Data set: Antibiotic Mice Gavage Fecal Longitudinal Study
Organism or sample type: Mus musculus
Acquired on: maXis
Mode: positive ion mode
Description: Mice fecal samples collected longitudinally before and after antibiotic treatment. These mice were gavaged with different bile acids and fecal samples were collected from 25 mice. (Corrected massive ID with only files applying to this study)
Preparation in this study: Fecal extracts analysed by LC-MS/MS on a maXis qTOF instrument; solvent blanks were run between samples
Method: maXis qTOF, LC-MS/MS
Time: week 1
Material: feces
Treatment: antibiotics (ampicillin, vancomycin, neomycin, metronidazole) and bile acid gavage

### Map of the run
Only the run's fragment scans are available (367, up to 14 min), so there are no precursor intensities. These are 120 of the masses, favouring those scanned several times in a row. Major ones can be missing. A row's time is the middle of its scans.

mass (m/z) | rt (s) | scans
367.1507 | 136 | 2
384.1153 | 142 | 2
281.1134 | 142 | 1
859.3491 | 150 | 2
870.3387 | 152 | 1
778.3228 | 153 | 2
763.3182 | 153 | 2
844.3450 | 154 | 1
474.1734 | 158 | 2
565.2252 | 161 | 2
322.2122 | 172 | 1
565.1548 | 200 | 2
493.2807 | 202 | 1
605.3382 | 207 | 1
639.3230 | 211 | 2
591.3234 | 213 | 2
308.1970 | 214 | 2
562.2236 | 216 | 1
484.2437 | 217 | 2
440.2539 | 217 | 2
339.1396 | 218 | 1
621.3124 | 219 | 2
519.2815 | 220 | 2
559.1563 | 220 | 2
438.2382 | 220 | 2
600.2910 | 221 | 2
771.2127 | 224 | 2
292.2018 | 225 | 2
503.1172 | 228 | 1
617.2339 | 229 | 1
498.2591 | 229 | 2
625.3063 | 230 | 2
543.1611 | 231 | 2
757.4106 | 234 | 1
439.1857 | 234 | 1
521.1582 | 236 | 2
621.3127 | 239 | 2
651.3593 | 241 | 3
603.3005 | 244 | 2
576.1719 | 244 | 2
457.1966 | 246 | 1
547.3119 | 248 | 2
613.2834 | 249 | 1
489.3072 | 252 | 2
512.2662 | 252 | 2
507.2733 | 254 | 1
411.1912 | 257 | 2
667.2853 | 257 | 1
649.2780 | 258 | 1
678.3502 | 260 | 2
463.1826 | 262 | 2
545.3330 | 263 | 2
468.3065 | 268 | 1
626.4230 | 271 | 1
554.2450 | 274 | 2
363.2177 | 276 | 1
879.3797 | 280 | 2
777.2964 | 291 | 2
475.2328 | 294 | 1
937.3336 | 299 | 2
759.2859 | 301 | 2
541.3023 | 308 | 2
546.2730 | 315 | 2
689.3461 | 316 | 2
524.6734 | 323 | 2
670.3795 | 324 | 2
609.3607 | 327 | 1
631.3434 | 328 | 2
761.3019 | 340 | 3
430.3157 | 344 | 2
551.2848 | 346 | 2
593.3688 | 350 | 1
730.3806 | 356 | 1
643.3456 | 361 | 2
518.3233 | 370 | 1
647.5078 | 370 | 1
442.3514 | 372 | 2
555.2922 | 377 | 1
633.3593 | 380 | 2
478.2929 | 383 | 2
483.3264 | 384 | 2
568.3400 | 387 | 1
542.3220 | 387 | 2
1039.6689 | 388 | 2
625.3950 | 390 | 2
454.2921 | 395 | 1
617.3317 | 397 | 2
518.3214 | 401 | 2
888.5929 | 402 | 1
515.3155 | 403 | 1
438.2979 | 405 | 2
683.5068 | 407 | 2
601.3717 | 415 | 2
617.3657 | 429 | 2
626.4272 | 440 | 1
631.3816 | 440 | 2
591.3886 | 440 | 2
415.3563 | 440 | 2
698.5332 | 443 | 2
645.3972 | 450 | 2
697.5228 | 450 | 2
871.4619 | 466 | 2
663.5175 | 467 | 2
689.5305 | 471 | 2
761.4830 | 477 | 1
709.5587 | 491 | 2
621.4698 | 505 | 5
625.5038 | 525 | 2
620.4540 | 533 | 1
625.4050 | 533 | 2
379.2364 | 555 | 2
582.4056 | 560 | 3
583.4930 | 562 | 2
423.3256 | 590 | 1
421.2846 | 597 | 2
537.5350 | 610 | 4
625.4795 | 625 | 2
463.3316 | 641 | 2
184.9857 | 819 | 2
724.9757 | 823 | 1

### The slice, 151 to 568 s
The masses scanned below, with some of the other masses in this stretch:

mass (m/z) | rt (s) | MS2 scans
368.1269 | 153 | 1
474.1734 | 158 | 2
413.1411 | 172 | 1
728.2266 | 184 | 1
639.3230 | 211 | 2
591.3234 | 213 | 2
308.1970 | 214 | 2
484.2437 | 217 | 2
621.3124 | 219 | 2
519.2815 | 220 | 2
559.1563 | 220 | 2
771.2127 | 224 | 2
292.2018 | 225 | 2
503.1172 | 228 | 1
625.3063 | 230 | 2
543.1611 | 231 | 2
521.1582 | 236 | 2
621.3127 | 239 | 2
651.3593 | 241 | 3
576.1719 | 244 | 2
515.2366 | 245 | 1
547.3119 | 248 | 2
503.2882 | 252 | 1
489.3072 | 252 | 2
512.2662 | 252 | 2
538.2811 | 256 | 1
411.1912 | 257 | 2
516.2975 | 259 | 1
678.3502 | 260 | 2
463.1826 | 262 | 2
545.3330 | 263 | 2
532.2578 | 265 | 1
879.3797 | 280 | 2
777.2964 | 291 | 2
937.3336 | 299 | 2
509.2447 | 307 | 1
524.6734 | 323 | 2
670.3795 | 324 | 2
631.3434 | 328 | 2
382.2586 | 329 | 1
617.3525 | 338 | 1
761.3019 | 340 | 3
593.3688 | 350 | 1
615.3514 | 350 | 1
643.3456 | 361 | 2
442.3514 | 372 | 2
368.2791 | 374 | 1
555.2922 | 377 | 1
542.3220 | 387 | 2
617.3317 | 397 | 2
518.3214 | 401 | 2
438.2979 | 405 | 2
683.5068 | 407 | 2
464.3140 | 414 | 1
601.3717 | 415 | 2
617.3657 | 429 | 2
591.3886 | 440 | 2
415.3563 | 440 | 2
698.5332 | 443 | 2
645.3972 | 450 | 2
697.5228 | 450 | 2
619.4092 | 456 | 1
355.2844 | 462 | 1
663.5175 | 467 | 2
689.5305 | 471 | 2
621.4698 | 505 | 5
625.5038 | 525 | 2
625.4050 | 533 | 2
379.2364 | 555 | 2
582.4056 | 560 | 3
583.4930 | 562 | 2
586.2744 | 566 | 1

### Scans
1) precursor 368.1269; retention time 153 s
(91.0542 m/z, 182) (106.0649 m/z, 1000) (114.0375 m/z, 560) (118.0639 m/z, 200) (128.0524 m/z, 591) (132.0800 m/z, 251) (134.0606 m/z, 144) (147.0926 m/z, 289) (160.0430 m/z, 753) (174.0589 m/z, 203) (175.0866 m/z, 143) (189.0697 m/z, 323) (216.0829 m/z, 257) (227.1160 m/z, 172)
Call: Likely formula C16H21N3O5S ([M+H]+, ion C16H22N3O5S+).
Annotated peaks:
91.0542: C7H7+
106.0649: C7H8N+
114.0375: C5H8NS+
118.0639: C8H8N+
128.0524: C6H10NS+
132.0800: C9H10N+
134.0606: C8H8NO+
160.0430: C6H10NO2S+
174.0589: C7H12NO2S+
175.0866: C10H11N2O+
216.0829: C13H14NS+
227.1160: C11H17NO4+•
Chance of each structure for C16H21N3O5S [M+H]+:
48% CC1(C)SC(C(NC(=O)C(N)c2ccccc2)C(=O)O)NC1C(=O)O
52% not listed

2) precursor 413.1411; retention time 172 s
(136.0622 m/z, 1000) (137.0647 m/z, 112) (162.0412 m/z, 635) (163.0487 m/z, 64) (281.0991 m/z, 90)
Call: C15H20N6O8, [M+H]+: N6-Threonylcarbamoyladenosine or an isomer (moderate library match). CC(O)C(NC(=O)Nc1ncnc2c1ncn2C1OC(CO)C(O)C1O)C(=O)O.
Annotated peaks:
136.0622: C5H6N5+
162.0412: C6H4N5O+
281.0991: C10H13N6O4+

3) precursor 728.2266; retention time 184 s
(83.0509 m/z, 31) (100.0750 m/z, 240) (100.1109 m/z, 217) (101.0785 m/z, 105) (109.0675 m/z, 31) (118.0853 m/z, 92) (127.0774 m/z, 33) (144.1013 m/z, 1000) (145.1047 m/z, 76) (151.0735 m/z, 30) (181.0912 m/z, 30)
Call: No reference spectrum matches. Formula: undetermined. Small ions: 118.0853 C5H12NO2+, 100.1109 C6H14N+.

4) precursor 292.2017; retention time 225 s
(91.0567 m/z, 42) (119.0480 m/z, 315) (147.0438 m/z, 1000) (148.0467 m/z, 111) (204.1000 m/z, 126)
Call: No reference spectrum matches. Tentative formulas, best first: C16H26N3O2+ 0.30.

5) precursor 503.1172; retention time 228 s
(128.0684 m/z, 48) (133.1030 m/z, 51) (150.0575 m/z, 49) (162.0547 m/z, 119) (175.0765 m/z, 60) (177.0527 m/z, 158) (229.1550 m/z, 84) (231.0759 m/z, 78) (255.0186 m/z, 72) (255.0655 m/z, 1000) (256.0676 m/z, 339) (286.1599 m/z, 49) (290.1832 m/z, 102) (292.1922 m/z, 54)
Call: Tentatively Malonyldaidzin, O=C(O)CC(=O)OCC1OC(Oc2ccc3c(=O)c(-c4ccc(O)cc4)coc3c2)C(O)C(O)C1O or a related isomer (C24H22O12, [M+H]+).
Annotated peaks:
255.0655: C15H11O4+

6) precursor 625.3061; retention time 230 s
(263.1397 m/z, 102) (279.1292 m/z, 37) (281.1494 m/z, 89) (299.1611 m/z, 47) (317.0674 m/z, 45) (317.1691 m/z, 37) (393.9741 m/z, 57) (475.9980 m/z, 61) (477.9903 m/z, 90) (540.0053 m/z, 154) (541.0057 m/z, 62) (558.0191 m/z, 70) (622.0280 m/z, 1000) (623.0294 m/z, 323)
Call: Likely formula C29H44N4O11 ([M+H]+, ion C29H45N4O11+). Much of the strong signal is not assigned to this ion.

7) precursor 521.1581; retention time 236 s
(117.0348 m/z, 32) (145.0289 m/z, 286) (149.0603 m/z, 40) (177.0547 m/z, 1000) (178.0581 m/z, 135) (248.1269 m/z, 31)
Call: The ion is C24H29N2O9S+.
Annotated peaks:
145.0289: C9H5O2+
149.0603: C9H9O2+
177.0547: C10H9O3+

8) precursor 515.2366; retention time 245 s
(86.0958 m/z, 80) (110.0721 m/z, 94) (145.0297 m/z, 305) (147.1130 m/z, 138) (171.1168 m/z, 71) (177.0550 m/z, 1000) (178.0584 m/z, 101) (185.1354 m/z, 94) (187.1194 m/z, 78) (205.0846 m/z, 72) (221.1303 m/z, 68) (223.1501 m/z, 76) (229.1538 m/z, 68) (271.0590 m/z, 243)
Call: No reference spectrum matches. Formula: undetermined. Small ions: 171.1168 C13H15+, 86.0958 C5H12N+.

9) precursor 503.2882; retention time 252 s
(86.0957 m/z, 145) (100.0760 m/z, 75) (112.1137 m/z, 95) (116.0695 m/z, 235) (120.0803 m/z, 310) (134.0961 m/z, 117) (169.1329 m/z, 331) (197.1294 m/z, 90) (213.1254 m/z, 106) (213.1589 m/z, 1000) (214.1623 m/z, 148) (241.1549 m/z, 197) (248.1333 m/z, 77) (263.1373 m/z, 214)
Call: Likely formula C26H38N4O6 ([M+H]+, ion C26H39N4O6+).
Annotated peaks:
86.0957: C5H12N+
100.0760: C5H10NO+
120.0803: C8H10N+
134.0961: C9H12N+
169.1329: C9H17N2O+
197.1294: C10H17N2O2+
213.1254: C13H15N3+•
213.1589: C11H21N2O2+
241.1549: C12H21N2O3+
263.1373: C14H19N2O3+

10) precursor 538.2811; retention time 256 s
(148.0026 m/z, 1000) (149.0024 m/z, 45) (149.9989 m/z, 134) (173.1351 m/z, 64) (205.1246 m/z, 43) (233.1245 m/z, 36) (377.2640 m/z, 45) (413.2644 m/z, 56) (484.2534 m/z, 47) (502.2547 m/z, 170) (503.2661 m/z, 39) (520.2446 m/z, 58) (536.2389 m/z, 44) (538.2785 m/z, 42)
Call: Likely Taurocholic acid, CC(CCC(=O)NCCS(=O)(=O)O)C1CCC2C3C(O)CC4CC(O)CCC4(C)C3CC(O)C12C or a close isomer (C26H45NO7S, [M+Na]+).
Annotated peaks:
149.0024: C6H6NaOS+
149.9989: C5H5NNaOS+
173.1351: C10H21S+
205.1246: C10H21O2S+
377.2640: C21H38NaO4+
413.2644: C24H38NaO4+
538.2785: precursor
Chance of each structure for C26H45NO7S [M+Na]+:
20% Taurocholic acid, CC(CCC(=O)NCCS(=O)(=O)O)C1CCC2C3C(O)CC4CC(O)CCC4(C)C3CC(O)C12C
10% taurohyocholic acid, CC(CCC(=O)NCCS(=O)(=O)O)C1CCC2C3C(O)C(O)C4CC(O)CCC4(C)C3CCC12C
7% CC(CCC(=O)NCCS(=O)(=O)O)C1CCC2C3C(O)CC4CC(O)CCC4(C)C3(O)CCC12C
7% CC(CCC(=O)NCCS(=O)(=O)O)C1CCC2C3(O)CCC4CC(O)CCC4(C)C3CC(O)C12C
56% not listed

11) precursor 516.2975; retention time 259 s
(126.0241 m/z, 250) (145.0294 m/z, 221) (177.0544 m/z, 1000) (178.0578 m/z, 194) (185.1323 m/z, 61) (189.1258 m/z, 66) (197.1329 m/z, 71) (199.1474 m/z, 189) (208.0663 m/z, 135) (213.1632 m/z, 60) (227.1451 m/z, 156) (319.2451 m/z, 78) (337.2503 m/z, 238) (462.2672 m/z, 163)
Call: Comes out with scan 10, and together they fit one molecule, C26H45NO7S, as [M+Na]+ there and [M+H]+ here. That would make the ion C26H46NO7S+.
Annotated peaks:
177.0544: C10H9O3+
185.1323: C14H17+
197.1329: C15H17+
199.1474: C15H19+
213.1632: C16H21+
227.1451: C13H23OS+
319.2451: C21H35S+
337.2503: C24H33O+
462.2672: C26H40NO4S+ (3 H2O lost)
Chance of each structure for C26H45NO7S [M+H]+:
14% taurohyocholic acid, CC(CCC(=O)NCCS(=O)(=O)O)C1CCC2C3C(O)C(O)C4CC(O)CCC4(C)C3CCC12C
12% CC(CCC(=O)NCCS(=O)(=O)O)C1CCC2C3(O)CCC4CC(O)CCC4(C)C3CC(O)C12C
6% Taurocholic acid, CC(CCC(=O)NCCS(=O)(=O)O)C1CCC2C3C(O)CC4CC(O)CCC4(C)C3CC(O)C12C
4% CC(CCC(=O)NCCS(=O)(=O)O)C1CCC2C3CC(O)C4CC(O)CCC4(C)C3CC(O)C12C
64% not listed

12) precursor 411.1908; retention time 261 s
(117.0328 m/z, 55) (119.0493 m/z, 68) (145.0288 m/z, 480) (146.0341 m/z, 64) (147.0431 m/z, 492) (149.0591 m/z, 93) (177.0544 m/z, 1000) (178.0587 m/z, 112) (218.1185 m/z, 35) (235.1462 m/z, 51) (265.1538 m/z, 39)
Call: The ion is C23H27N2O5+.
Annotated peaks:
117.0328: C8H5O+
119.0493: C8H7O+
145.0288: C9H5O2+
147.0431: C9H7O2+
149.0591: C9H9O2+
177.0544: C10H9O3+

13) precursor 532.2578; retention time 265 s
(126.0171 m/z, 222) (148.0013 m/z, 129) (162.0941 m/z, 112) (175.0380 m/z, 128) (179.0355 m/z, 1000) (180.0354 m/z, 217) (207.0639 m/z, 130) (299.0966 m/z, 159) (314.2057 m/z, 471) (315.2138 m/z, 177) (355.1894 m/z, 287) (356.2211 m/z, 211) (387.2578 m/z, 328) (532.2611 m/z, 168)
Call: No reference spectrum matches. Formula: undetermined.

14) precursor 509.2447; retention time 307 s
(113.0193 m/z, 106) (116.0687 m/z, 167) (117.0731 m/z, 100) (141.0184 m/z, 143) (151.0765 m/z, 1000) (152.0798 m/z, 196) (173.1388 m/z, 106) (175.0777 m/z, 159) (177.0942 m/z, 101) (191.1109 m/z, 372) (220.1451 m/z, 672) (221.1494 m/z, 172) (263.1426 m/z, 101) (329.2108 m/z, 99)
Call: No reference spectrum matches. Formula: undetermined. Small ions: 173.1388 C7H17N4O+.

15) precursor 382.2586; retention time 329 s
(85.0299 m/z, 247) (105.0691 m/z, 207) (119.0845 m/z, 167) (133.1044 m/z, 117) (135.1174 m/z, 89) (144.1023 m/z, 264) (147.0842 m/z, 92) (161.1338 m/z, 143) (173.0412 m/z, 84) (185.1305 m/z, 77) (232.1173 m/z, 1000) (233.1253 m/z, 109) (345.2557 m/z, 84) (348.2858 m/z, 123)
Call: The ion is C21H36NO5+.
Annotated peaks:
105.0691: C8H9+
119.0845: C9H11+
135.1174: C10H15+
144.1023: C7H14NO2+
232.1173: C10H18NO5+

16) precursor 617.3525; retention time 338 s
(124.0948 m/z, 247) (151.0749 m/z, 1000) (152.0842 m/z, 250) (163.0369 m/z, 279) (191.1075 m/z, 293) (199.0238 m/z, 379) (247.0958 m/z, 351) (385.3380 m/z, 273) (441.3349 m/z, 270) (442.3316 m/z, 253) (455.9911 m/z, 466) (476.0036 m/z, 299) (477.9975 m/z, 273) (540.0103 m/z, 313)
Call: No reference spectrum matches. Formula: undetermined.

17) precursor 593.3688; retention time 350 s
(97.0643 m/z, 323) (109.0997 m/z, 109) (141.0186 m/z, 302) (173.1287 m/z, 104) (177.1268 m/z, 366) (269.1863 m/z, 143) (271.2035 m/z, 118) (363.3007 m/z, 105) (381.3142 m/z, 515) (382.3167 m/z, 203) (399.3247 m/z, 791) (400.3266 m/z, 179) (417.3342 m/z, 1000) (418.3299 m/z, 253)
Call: Likely formula C33H52O9 ([M+H]+, ion C33H53O9+).
Annotated peaks:
97.0643: C6H9O+
141.0186: C6H5O4+
177.1268: C12H17O+
271.2035: C19H27O+
381.3142: C27H41O+
399.3247: C27H43O2+
417.3342: C27H45O3+

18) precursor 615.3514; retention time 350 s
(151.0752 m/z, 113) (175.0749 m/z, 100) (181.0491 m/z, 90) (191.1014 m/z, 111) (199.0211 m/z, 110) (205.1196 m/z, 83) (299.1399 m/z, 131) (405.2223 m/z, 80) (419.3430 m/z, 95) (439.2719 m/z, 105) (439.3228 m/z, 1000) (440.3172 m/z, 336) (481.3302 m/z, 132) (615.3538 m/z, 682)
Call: Comes out with scan 17, and together they fit one molecule, C33H52O9, as [M+H]+ there and [M+Na]+ here. So this ion is probably C33H52NaO9+.
Annotated peaks:
151.0752: C9H11O2+
175.0749: C11H11O2+
181.0491: C9H9O4+
199.0211: C6H8NaO6+
205.1196: C11H18NaO2+
405.2223: C21H34NaO6+
439.3228: C29H43O3+
615.3538: precursor

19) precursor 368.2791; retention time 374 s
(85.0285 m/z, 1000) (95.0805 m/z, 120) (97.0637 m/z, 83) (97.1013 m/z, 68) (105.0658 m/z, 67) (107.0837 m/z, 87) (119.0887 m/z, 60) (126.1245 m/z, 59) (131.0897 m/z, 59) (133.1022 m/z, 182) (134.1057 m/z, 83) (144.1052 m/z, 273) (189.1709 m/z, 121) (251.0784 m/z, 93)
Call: The ion is C21H38NO4+. Class: Fatty Acyls.
Annotated peaks:
85.0285: C4H5O2+
97.0637: C6H9O+
97.1013: C7H13+

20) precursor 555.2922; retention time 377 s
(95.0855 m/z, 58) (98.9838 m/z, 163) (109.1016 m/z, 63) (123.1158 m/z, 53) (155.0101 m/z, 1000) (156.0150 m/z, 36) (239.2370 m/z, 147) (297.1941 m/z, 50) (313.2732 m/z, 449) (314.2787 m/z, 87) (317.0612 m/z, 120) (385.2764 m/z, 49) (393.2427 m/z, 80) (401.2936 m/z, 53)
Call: Probably LPI 16:0, C25H49O12P, as [M+H-H2O]+.
Annotated peaks:
95.0855: C7H11+
98.9838: H4O4P+
109.1016: C8H13+
123.1158: C9H15+
155.0101: C3H8O5P+
239.2370: C16H31O+
313.2732: C19H37O3+
317.0612: C9H18O10P+

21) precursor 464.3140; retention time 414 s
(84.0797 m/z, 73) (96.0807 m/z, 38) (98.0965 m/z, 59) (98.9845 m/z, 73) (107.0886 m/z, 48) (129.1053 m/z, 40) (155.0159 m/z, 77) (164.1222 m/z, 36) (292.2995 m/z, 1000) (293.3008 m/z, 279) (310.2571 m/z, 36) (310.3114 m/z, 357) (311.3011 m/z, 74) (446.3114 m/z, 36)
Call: Likely formula C23H46NO6P ([M+H]+, ion C23H47NO6P+).
Annotated peaks:
84.0797: C5H10N+
98.0965: C6H12N+
98.9845: H4O4P+
292.2995: C20H38N+
310.3114: C20H40NO+
Chance of each structure for C23H46NO6P [M+H]+:
14% CCCCCC=CCC=CCCCCCCCCNCCOP(=O)(O)OCC(O)CO (in silico)
86% not listed

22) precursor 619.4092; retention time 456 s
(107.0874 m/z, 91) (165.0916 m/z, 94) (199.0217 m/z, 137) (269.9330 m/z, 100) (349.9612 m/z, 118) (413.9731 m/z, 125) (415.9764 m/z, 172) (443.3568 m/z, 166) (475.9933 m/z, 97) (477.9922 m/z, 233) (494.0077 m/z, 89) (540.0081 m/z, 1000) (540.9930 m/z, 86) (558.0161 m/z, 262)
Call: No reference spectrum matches. Formula: undetermined. Small ions: 165.0916 C10H13O2+.

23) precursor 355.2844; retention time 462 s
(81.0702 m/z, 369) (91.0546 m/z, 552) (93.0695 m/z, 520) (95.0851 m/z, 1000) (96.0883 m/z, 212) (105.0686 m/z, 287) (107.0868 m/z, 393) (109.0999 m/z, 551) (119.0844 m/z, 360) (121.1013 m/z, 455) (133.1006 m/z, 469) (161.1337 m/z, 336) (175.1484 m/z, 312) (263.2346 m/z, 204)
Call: Likely formula C21H38O4 ([M+H]+, ion C21H39O4+).
Annotated peaks:
81.0702: C6H9+
91.0546: C7H7+
93.0695: C7H9+
95.0851: C7H11+
119.0844: C9H11+
121.1013: C9H13+
133.1006: C10H13+
175.1484: C13H19+

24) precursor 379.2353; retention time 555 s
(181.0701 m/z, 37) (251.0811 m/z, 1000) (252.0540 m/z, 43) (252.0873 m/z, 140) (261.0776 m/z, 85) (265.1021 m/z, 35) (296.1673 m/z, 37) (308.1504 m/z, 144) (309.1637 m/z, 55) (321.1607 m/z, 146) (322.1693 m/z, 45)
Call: Likely formula C24H30N2O2 ([M+H]+, ion C24H31N2O2+).
Annotated peaks:
251.0811: C15H11N2O2+
308.1504: C19H20N2O2+•
321.1607: C20H21N2O2+ (C4H10 lost)
Chance of each structure for C24H30N2O2 [M+H]+:
51% 1,4-bis(pentylamino)anthracene-9,10-dione, CCCCCNc1ccc(NCCCCC)c2c1C(=O)c1ccccc1C2=O
10% 1,4-bis(3-methylbutylamino)anthracene-9,10-dione, CC(C)CCNc1ccc(NCCC(C)C)c2c1C(=O)c1ccccc1C2=O
39% not listed

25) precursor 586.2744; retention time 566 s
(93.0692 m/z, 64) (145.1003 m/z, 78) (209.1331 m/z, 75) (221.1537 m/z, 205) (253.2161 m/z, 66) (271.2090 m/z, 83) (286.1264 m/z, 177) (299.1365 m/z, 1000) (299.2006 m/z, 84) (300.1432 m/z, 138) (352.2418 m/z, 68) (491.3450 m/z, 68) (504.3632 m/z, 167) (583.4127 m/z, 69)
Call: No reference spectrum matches. Formula: undetermined. Small ions: 145.1003 C11H13+, 93.0692 C7H9+.

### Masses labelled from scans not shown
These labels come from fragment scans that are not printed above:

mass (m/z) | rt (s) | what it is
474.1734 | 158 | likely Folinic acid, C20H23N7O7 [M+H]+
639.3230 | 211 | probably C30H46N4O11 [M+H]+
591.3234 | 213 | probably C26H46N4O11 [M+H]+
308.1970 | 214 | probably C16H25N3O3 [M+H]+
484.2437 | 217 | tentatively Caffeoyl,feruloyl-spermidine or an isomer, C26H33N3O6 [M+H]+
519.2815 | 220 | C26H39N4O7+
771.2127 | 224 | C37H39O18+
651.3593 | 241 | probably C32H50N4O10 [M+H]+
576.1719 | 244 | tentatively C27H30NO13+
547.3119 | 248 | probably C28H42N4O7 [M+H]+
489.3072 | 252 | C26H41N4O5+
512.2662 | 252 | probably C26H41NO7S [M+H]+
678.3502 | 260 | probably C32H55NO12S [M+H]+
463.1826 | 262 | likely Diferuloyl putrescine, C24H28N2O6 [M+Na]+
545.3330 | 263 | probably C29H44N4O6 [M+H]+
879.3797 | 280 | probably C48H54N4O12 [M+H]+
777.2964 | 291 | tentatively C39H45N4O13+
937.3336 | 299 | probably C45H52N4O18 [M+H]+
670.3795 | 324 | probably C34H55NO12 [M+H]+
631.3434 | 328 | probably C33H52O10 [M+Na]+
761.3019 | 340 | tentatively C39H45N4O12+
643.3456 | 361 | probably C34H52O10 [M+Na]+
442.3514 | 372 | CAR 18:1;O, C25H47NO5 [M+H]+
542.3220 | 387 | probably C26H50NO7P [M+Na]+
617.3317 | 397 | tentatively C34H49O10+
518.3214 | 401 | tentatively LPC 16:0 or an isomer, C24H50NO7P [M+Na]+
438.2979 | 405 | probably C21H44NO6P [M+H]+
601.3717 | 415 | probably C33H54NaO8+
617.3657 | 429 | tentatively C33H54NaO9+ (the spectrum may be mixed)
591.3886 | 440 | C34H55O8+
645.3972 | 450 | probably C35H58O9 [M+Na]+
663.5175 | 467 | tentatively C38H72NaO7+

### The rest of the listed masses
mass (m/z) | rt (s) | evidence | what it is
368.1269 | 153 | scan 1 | probably C16H21N3O5S [M+H]+
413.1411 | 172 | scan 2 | tentatively N6-Threonylcarbamoyladenosine or an isomer, C15H20N6O8 [M+H]+
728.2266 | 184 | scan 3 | not assigned
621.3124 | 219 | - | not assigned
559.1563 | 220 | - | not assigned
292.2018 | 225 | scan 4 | not assigned
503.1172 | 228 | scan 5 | tentatively Malonyldaidzin or an isomer, C24H22O12 [M+H]+
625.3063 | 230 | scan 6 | probably C29H44N4O11 [M+H]+ (the spectrum may be mixed)
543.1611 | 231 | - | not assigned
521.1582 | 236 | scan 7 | C24H29N2O9S+
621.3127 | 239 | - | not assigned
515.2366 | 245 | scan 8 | not assigned
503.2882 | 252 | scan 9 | probably C26H38N4O6 [M+H]+
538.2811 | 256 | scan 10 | likely Taurocholic acid or an isomer, C26H45NO7S [M+Na]+
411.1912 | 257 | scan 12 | C23H27N2O5+
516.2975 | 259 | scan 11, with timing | probably [M+H]+ of the molecule that gives 538.2811 (likely Taurocholic acid or an isomer)
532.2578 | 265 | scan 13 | not assigned
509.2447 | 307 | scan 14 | not assigned
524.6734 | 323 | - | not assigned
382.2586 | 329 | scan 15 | C21H36NO5+
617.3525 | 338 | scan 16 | not assigned
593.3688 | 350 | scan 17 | probably C33H52O9 [M+H]+
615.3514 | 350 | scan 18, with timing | probably [M+Na]+ of the molecule that gives 593.3688 (C33H52O9)
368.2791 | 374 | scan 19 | C21H38NO4+
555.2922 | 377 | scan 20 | likely LPI 16:0, C25H49O12P [M+H-H2O]+
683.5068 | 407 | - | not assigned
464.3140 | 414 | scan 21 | probably C23H46NO6P [M+H]+
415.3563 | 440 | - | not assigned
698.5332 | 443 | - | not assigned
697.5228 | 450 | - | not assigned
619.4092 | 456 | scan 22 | not assigned
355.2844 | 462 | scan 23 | probably C21H38O4 [M+H]+
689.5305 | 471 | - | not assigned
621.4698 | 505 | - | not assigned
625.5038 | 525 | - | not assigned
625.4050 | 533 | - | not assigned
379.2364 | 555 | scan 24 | probably C24H30N2O2 [M+H]+
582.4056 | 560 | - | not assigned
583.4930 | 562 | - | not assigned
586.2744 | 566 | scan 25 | not assigned

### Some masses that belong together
- At 256 s, 2 masses probably come from one molecule, likely Taurocholic acid or an isomer (C26H45NO7S): 538.2811 [M+Na]+ and 516.2975 [M+H]+.
- At 350 s, 2 masses probably come from one molecule, C33H52O9: 593.3688 [M+H]+ and 615.3514 [M+Na]+.